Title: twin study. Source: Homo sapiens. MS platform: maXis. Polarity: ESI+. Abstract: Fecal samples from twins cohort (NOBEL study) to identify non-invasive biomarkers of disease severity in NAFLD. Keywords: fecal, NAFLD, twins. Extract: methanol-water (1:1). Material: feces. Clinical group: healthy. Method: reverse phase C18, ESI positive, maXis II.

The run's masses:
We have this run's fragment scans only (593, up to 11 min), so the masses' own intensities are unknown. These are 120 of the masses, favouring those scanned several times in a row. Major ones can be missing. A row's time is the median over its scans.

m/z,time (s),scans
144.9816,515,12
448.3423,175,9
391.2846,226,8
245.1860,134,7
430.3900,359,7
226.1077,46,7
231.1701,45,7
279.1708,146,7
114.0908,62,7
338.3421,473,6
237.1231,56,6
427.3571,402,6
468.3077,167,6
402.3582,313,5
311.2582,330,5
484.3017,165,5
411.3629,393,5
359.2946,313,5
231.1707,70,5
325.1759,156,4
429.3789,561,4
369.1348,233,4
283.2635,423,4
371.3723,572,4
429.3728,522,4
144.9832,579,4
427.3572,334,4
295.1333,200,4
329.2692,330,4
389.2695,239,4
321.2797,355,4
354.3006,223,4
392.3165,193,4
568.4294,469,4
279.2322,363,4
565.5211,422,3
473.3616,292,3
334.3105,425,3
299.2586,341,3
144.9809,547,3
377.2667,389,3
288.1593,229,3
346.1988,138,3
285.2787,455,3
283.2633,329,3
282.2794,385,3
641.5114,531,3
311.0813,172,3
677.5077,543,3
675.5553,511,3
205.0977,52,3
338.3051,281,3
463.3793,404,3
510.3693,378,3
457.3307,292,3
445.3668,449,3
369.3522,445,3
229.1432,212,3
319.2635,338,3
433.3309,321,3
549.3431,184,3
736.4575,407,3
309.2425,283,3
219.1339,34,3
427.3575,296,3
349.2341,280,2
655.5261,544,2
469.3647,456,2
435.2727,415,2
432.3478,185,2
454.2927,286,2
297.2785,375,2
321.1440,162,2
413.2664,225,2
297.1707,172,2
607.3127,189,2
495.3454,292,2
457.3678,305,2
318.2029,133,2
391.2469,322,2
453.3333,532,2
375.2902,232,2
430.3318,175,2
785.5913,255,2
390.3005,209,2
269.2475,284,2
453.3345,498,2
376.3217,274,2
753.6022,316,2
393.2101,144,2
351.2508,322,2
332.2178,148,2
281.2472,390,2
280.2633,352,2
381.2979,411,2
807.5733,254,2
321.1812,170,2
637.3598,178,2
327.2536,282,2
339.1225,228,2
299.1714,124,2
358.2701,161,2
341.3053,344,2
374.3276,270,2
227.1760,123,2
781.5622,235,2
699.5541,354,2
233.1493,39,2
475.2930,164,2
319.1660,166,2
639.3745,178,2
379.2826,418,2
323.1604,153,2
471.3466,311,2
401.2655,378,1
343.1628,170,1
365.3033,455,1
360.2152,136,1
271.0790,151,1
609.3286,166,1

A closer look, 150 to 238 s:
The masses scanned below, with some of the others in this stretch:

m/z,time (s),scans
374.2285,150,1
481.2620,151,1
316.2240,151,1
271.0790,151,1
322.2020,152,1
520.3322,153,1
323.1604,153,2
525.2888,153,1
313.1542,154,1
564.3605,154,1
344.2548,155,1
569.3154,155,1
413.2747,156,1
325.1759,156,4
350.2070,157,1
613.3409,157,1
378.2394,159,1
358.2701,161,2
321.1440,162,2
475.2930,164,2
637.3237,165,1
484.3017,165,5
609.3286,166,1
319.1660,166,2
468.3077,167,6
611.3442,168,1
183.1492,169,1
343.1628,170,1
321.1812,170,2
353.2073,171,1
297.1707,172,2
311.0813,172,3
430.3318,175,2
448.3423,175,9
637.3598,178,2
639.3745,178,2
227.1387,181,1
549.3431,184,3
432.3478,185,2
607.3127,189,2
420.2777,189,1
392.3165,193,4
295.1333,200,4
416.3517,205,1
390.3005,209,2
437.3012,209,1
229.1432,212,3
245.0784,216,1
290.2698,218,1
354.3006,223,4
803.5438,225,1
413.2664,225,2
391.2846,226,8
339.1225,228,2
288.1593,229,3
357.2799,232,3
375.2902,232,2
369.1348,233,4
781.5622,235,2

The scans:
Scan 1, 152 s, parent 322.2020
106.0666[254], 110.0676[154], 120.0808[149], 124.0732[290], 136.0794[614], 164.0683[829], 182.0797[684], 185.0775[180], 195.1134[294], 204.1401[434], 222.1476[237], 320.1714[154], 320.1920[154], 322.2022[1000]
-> Best ion formula, uncertain: C18H28NO4+. Much of the strong signal is not assigned to this ion.

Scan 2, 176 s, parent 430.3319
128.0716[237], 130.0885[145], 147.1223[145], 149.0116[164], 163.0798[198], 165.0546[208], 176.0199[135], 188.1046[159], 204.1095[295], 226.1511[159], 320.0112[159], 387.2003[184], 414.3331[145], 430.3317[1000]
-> Best ion formula, uncertain: C27H44NO3+. Much of the strong signal is not assigned to this ion.

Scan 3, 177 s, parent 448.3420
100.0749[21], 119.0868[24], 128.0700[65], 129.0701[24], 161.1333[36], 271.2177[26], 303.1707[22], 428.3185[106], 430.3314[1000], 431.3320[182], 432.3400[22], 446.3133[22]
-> The ion is C27H46NO4+. Estimated probability 0.95. Likely class: Steroids and steroid derivatives. This scan alone may not settle the call.
Annotated peaks: 128.0700 C6H10NO2+; 430.3314 C27H44NO3+ loss of H2O

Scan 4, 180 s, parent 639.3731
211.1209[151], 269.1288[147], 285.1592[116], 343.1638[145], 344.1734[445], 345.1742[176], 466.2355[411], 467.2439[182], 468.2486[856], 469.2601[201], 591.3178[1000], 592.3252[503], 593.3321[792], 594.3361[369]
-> Ion C35H51N4O7+, likely [M+H]+ of C35H50N4O7; structure open. Estimated probability 0.75.
Annotated peaks: 211.1209 C14H15N2+; 269.1288 C16H17N2O2+; 285.1592 C17H21N2O2+; 343.1638 C19H23N2O4+; 344.1734 C22H22N3O+; 466.2355 C28H34O6+•; 467.2439 C28H35O6+; 468.2486 C26H34N3O5+; 591.3178 C33H43N4O6+; 593.3321 C33H45N4O6+ loss of C2H6O

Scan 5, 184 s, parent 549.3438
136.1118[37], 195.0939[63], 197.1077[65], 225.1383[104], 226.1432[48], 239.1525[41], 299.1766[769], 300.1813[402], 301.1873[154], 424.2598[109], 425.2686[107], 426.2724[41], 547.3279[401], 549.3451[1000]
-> Ion C32H45N4O4+, likely [M+H]+ of C32H44N4O4; structure open. Estimated probability 0.86. Likely class: Tetrapyrroles and derivatives. This scan alone may not settle the call.
Annotated peaks: 136.1118 C9H14N+; 197.1077 C13H13N2+; 225.1383 C15H17N2+; 239.1525 C16H19N2+; 299.1766 C23H23+; 300.1813 C18H24N2O2+•; 425.2686 C27H37O4+; 549.3451 C32H45N4O4+ (precursor)

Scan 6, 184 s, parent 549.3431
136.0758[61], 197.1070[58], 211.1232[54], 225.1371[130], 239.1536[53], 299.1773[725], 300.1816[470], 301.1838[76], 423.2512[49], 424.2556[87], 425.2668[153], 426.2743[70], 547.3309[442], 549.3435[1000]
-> Ion C32H45N4O4+, likely [M+H]+ of C32H44N4O4; structure open. This scan alone may not settle the call. Estimated probability 0.87.
Annotated peaks: 136.0758 C8H10NO+; 197.1070 C13H13N2+; 211.1232 C14H15N2+; 225.1371 C15H17N2+; 239.1536 C16H19N2+; 299.1773 C23H23+; 300.1816 C18H24N2O2+•; 423.2512 C27H35O4+; 424.2556 C25H34N3O3+; 425.2668 C27H37O4+; 426.2743 C25H36N3O3+; 549.3435 C32H45N4O4+ (precursor)

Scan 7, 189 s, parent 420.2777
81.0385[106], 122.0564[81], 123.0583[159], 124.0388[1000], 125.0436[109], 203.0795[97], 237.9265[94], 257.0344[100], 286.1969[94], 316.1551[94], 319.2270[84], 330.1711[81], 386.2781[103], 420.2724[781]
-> No formula scored well. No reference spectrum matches.

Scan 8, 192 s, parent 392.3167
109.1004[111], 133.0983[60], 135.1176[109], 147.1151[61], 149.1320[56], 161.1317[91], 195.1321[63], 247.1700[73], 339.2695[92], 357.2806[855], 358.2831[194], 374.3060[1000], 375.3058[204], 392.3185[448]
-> Best ion formula, uncertain: C24H42NO3+. This scan alone may not settle the call.

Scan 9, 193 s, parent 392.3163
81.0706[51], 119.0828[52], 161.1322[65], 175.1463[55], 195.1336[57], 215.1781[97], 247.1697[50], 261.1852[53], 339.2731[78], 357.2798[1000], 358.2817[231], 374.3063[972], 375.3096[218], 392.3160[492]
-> Tentatively CC(CCC(=O)O)C1CCC2C3C(O)CC4CC(N)CCC4(C)C3CCC12C or a related isomer (C24H41NO3, [M+H]+). Estimated probability 0.50. Likely class: Steroids and steroid derivatives.
Annotated peaks: 81.0706 C6H9+; 161.1322 C12H17+; 215.1781 C16H23+; 247.1697 C16H23O2+; 261.1852 C17H25O2+; 357.2798 C24H37O2+ loss of H2O + NH3; 374.3063 C24H40NO2+ loss of H2O; 392.3160 C24H42NO3+ (precursor)
Structure candidates for C24H41NO3 [M+H]+, most likely first: CC(CCC(=O)O)C1CCC2C3C(O)CC4CC(N)CCC4(C)C3CCC12C: 11%; CC(CCC(=O)O)C1CCC2C3CCC4CC(N)CCC4(C)C3CC(O)C12C: 8%; none of these: 81%

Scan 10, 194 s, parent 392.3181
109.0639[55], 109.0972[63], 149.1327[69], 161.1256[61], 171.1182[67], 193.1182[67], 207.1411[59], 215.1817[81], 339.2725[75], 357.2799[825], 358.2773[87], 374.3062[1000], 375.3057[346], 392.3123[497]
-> Best ion formula, uncertain: C24H42NO3+. This scan alone may not settle the call.

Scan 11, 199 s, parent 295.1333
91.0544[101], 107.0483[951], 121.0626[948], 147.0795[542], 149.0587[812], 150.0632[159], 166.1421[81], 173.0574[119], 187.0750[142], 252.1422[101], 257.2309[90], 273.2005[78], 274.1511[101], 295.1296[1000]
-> The ion is C19H19O3+. This scan alone may not settle the call. Estimated probability 0.93.
Annotated peaks: 91.0544 C7H7+; 107.0483 C7H7O+; 147.0795 C10H11O+; 149.0587 C9H9O2+; 187.0750 C12H11O2+; 295.1296 C19H19O3+ (precursor)

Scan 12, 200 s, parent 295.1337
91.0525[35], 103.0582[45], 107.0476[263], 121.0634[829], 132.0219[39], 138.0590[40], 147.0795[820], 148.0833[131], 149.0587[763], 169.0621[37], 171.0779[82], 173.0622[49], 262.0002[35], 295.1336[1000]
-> The ion is C19H19O3+. This scan alone may not settle the call. Estimated probability 0.93.
Annotated peaks: 121.0634 C8H9O+; 147.0795 C10H11O+; 149.0587 C9H9O2+; 295.1336 C19H19O3+ (precursor)

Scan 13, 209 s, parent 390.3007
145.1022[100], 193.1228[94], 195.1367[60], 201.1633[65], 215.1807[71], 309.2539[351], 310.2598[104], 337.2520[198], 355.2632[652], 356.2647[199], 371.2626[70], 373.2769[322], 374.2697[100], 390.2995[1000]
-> Best ion formula, uncertain: C24H40NO3+. This scan alone may not settle the call.

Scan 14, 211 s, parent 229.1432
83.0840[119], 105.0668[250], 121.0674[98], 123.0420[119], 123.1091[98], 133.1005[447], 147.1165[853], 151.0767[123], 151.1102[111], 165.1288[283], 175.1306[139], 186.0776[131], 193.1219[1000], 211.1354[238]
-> Ion C12H21O4+, likely [M+H]+ of C12H20O4; structure open. This scan alone may not settle the call. Estimated probability 0.73.
Annotated peaks: 133.1005 C10H13+; 147.1165 C11H15+; 151.1102 C10H15O+ loss of C2H6O3; 193.1219 C12H17O2+ loss of 2 H2O

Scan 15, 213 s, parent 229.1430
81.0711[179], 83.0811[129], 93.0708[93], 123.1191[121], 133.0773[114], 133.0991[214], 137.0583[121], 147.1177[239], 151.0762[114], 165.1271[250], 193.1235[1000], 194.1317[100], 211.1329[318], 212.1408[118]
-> The ion is C12H21O4+. This scan alone may not settle the call.

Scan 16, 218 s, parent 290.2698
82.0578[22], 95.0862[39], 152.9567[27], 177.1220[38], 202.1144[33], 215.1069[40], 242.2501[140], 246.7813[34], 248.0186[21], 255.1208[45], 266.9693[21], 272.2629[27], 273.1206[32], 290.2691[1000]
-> Best ion formula, uncertain: C16H36NO3+. This scan alone may not settle the call.

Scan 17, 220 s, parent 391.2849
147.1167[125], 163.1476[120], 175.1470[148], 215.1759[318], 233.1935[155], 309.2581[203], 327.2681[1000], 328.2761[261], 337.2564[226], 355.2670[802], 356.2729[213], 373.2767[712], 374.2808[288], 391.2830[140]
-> Tentatively 12-Ketolithocholic acid, CC(CCC(=O)O)C1CCC2C3CCC4CC(O)CCC4(C)C3CC(=O)C12C or a related isomer (C24H38O4, [M+H]+).

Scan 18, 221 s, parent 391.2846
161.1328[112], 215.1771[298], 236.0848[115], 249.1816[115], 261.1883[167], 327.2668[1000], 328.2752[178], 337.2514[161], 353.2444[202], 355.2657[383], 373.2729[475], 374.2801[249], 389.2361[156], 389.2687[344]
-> The ion is C24H39O4+.

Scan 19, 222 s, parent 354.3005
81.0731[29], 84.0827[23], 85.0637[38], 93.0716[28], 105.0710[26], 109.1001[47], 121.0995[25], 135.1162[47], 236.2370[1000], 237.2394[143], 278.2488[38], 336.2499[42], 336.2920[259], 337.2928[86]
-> Ion C21H40NO3+, likely [M+H]+ of C21H39NO3; structure open. This scan alone may not settle the call. Estimated probability 0.73.
Annotated peaks: 109.1001 C8H13+; 135.1162 C10H15+; 236.2370 C16H30N+

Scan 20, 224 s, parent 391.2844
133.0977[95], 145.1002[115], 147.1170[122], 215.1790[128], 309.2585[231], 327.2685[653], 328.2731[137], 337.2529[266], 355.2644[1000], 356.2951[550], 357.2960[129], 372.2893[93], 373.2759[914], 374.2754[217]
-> The ion is C24H39O4+. This scan alone may not settle the call.

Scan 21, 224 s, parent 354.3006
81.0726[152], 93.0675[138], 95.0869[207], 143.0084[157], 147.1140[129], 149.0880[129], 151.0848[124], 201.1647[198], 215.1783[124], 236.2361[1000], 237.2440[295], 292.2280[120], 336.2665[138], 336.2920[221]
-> Ion C21H40NO3+, likely [M+H]+ of C21H39NO3; structure open.

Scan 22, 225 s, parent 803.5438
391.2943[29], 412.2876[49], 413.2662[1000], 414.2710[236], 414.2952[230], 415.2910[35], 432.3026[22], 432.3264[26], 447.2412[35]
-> Appears at about the same time as scan 17, and together they fit one molecule, C24H38O4, as [M+H]+ there and [2M+Na]+ here. That would make the ion C48H76NaO8+.

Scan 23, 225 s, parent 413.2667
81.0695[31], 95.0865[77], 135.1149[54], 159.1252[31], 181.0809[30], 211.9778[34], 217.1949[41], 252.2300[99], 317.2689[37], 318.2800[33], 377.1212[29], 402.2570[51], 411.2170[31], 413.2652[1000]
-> Appears at about the same time as scan 17, and together they fit one molecule, C24H38O4, as [M+H]+ there and [M+Na]+ here. So this ion is probably C24H38NaO4+.

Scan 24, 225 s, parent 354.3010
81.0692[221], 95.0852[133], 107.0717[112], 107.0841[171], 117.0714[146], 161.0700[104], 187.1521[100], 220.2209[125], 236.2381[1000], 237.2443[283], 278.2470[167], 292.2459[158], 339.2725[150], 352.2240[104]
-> Ion C21H40NO3+, likely [M+H]+ of C21H39NO3; structure open.

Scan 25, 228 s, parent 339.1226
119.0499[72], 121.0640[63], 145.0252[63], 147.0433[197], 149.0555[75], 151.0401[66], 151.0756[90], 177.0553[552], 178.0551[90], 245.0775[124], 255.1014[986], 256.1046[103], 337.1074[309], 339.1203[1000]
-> Tentatively Demethoxycurcumin, COc1cc(C=CC(=O)CC(=O)C=Cc2ccc(O)cc2)ccc1O or a related isomer (C20H18O5, [M+H]+). This scan alone may not settle the call. Estimated probability 0.63.
Annotated peaks: 121.0640 C8H9O+; 147.0433 C9H7O2+; 151.0756 C9H11O2+; 255.1014 C16H15O3+ loss of C4H4O2; 339.1203 C20H19O5+ (precursor)
Structure candidates for C20H18O5 [M+H]+, most likely first: Demethoxycurcumin, COc1cc(C=CC(O)=CC(=O)C=Cc2ccc(O)cc2)ccc1O: 19%; COc1cc(C=CC(=O)CC(=O)C=Cc2cccc(O)c2)ccc1O: 9%; COc1cccc(C=CC(=O)CC(=O)C=Cc2ccc(O)cc2)c1O: 5%; COc1cc(O)ccc1C=CC(=O)CC(=O)C=Cc1ccc(O)cc1: 4%; none of these: 63%

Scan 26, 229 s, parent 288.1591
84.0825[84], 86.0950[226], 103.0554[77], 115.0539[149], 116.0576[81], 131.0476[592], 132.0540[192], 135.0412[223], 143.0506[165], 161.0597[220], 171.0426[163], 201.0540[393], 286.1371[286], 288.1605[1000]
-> The ion is C17H22NO3+. This scan alone may not settle the call. Estimated probability 0.97.
Annotated peaks: 115.0539 C9H7+; 131.0476 C9H7O+; 161.0597 C10H9O2+; 171.0426 C11H7O2+; 201.0540 C12H9O3+ loss of C5H13N; 288.1605 C17H22NO3+ (precursor)

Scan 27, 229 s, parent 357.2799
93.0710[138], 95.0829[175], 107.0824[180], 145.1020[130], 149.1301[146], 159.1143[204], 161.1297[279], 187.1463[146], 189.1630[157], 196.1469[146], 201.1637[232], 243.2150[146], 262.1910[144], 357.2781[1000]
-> No formula scored well. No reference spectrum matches.

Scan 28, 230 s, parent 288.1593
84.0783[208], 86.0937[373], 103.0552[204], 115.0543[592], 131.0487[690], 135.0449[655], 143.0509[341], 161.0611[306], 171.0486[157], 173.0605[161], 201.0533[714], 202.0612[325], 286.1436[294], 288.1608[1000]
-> By mass alone: 115.0543 C9H7+. No formula scored well. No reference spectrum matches.

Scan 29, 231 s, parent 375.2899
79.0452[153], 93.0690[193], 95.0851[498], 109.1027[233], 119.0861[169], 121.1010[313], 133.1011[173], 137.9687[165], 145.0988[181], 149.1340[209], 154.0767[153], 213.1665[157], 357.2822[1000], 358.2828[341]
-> The ion is C24H39O3+.

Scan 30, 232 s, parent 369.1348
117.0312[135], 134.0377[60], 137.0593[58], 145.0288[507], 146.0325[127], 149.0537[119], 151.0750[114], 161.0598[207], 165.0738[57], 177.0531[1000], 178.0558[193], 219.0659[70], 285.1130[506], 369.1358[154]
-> curcumin, COc1cc(C=CC(=O)CC(=O)C=Cc2ccc(O)c(OC)c2)ccc1O or a close isomer (C21H20O6, [M+H]+). This scan alone may not settle the call. Estimated probability 0.91.
Annotated peaks: 137.0593 C8H9O2+; 145.0288 C9H5O2+; 151.0750 C9H11O2+; 161.0598 C10H9O2+; 177.0531 C10H9O3+; 369.1358 C21H21O6+ (precursor)
Structure candidates for C21H20O6 [M+H]+, most likely first: curcumin, COc1cc(C=CC(=O)CC(=O)C=Cc2ccc(O)c(OC)c2)ccc1O: 43%; COc1ccc(C=CC(=O)CC(=O)C=Cc2cccc(O)c2OC)cc1O: 29%; COc1ccc(C=CC(=O)CC(=O)C=Cc2ccc(O)c(OC)c2)cc1O: 6%; none of these: 22%

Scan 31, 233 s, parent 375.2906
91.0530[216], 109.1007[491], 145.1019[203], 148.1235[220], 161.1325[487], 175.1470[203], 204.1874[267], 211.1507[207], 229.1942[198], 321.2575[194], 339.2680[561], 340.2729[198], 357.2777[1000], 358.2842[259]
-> Best ion formula, uncertain: C24H39O3+. Estimated probability 0.86.
Annotated peaks: 91.0530 C7H7+; 109.1007 C8H13+; 148.1235 C11H16+•; 161.1325 C12H17+; 175.1470 C13H19+; 204.1874 C15H24+•; 229.1942 C17H25+; 321.2575 C24H33+ loss of 3 H2O; 339.2680 C24H35O+ loss of 2 H2O; 357.2777 C24H37O2+ loss of H2O; 358.2842 C24H38O2+•

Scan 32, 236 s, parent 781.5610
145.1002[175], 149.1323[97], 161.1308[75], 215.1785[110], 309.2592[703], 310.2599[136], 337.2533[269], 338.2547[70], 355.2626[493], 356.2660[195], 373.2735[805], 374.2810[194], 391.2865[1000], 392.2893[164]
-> The ion is C48H77O8+.

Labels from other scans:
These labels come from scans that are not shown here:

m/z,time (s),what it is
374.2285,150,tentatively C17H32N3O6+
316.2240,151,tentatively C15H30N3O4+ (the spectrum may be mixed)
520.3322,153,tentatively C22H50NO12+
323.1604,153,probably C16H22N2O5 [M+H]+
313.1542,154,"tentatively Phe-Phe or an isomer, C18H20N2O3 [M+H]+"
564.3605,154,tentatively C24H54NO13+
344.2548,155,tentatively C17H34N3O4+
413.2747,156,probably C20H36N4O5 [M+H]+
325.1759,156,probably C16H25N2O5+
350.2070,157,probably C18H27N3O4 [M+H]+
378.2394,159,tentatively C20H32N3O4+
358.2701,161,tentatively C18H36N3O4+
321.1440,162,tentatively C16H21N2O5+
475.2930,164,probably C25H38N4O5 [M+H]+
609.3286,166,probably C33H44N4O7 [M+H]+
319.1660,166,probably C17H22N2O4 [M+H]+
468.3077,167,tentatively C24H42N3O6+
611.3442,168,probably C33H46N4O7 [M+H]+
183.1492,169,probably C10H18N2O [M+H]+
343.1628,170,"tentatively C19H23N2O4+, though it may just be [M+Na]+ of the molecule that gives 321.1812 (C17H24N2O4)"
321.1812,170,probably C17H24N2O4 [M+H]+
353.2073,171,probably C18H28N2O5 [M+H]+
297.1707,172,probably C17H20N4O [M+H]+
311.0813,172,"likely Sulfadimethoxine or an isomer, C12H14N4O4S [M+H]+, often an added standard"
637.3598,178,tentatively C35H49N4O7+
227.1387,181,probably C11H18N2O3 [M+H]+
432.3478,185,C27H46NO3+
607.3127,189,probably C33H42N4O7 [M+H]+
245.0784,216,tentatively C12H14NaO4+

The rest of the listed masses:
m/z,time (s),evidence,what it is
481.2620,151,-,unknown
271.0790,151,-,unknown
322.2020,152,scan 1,tentatively C18H28NO4+ (the spectrum may be mixed)
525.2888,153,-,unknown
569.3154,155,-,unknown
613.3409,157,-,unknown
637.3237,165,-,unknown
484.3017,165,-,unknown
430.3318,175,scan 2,tentatively C27H44NO3+ (the spectrum may be mixed)
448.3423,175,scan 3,probably C27H46NO4+
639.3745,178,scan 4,probably C35H50N4O7 [M+H]+
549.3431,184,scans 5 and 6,probably C32H44N4O4 [M+H]+
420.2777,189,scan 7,unknown
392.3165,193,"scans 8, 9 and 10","tentatively CC(CCC(=O)O)C1CCC2C3C(O)CC4CC(N)CCC4(C)C3CCC12C or an isomer, C24H41NO3 [M+H]+"
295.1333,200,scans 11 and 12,probably C19H19O3+
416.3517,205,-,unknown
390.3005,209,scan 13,tentatively C24H40NO3+
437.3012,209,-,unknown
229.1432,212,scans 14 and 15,probably C12H20O4 [M+H]+
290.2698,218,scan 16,tentatively C16H36NO3+
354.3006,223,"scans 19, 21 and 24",probably C21H39NO3 [M+H]+
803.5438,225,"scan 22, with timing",probably [2M+Na]+ of the molecule that gives 391.2846 (tentatively 12-Ketolithocholic acid or an isomer)
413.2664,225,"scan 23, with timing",probably [M+Na]+ of the molecule that gives 391.2846 (tentatively 12-Ketolithocholic acid or an isomer)
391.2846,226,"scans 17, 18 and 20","tentatively 12-Ketolithocholic acid or an isomer, C24H38O4 [M+H]+"
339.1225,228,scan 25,"tentatively Demethoxycurcumin or an isomer, C20H18O5 [M+H]+"
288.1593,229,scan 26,probably C17H22NO3+
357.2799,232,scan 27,unknown
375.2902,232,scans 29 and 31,probably C24H39O3+
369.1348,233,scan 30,"likely curcumin or an isomer, C21H20O6 [M+H]+"
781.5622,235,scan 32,probably C48H77O8+

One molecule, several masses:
- At 226 s, 3 masses probably come from one molecule, tentatively 12-Ketolithocholic acid or an isomer (C24H38O4): 391.2846 [M+H]+, 413.2664 [M+Na]+ and 803.5438 [2M+Na]+.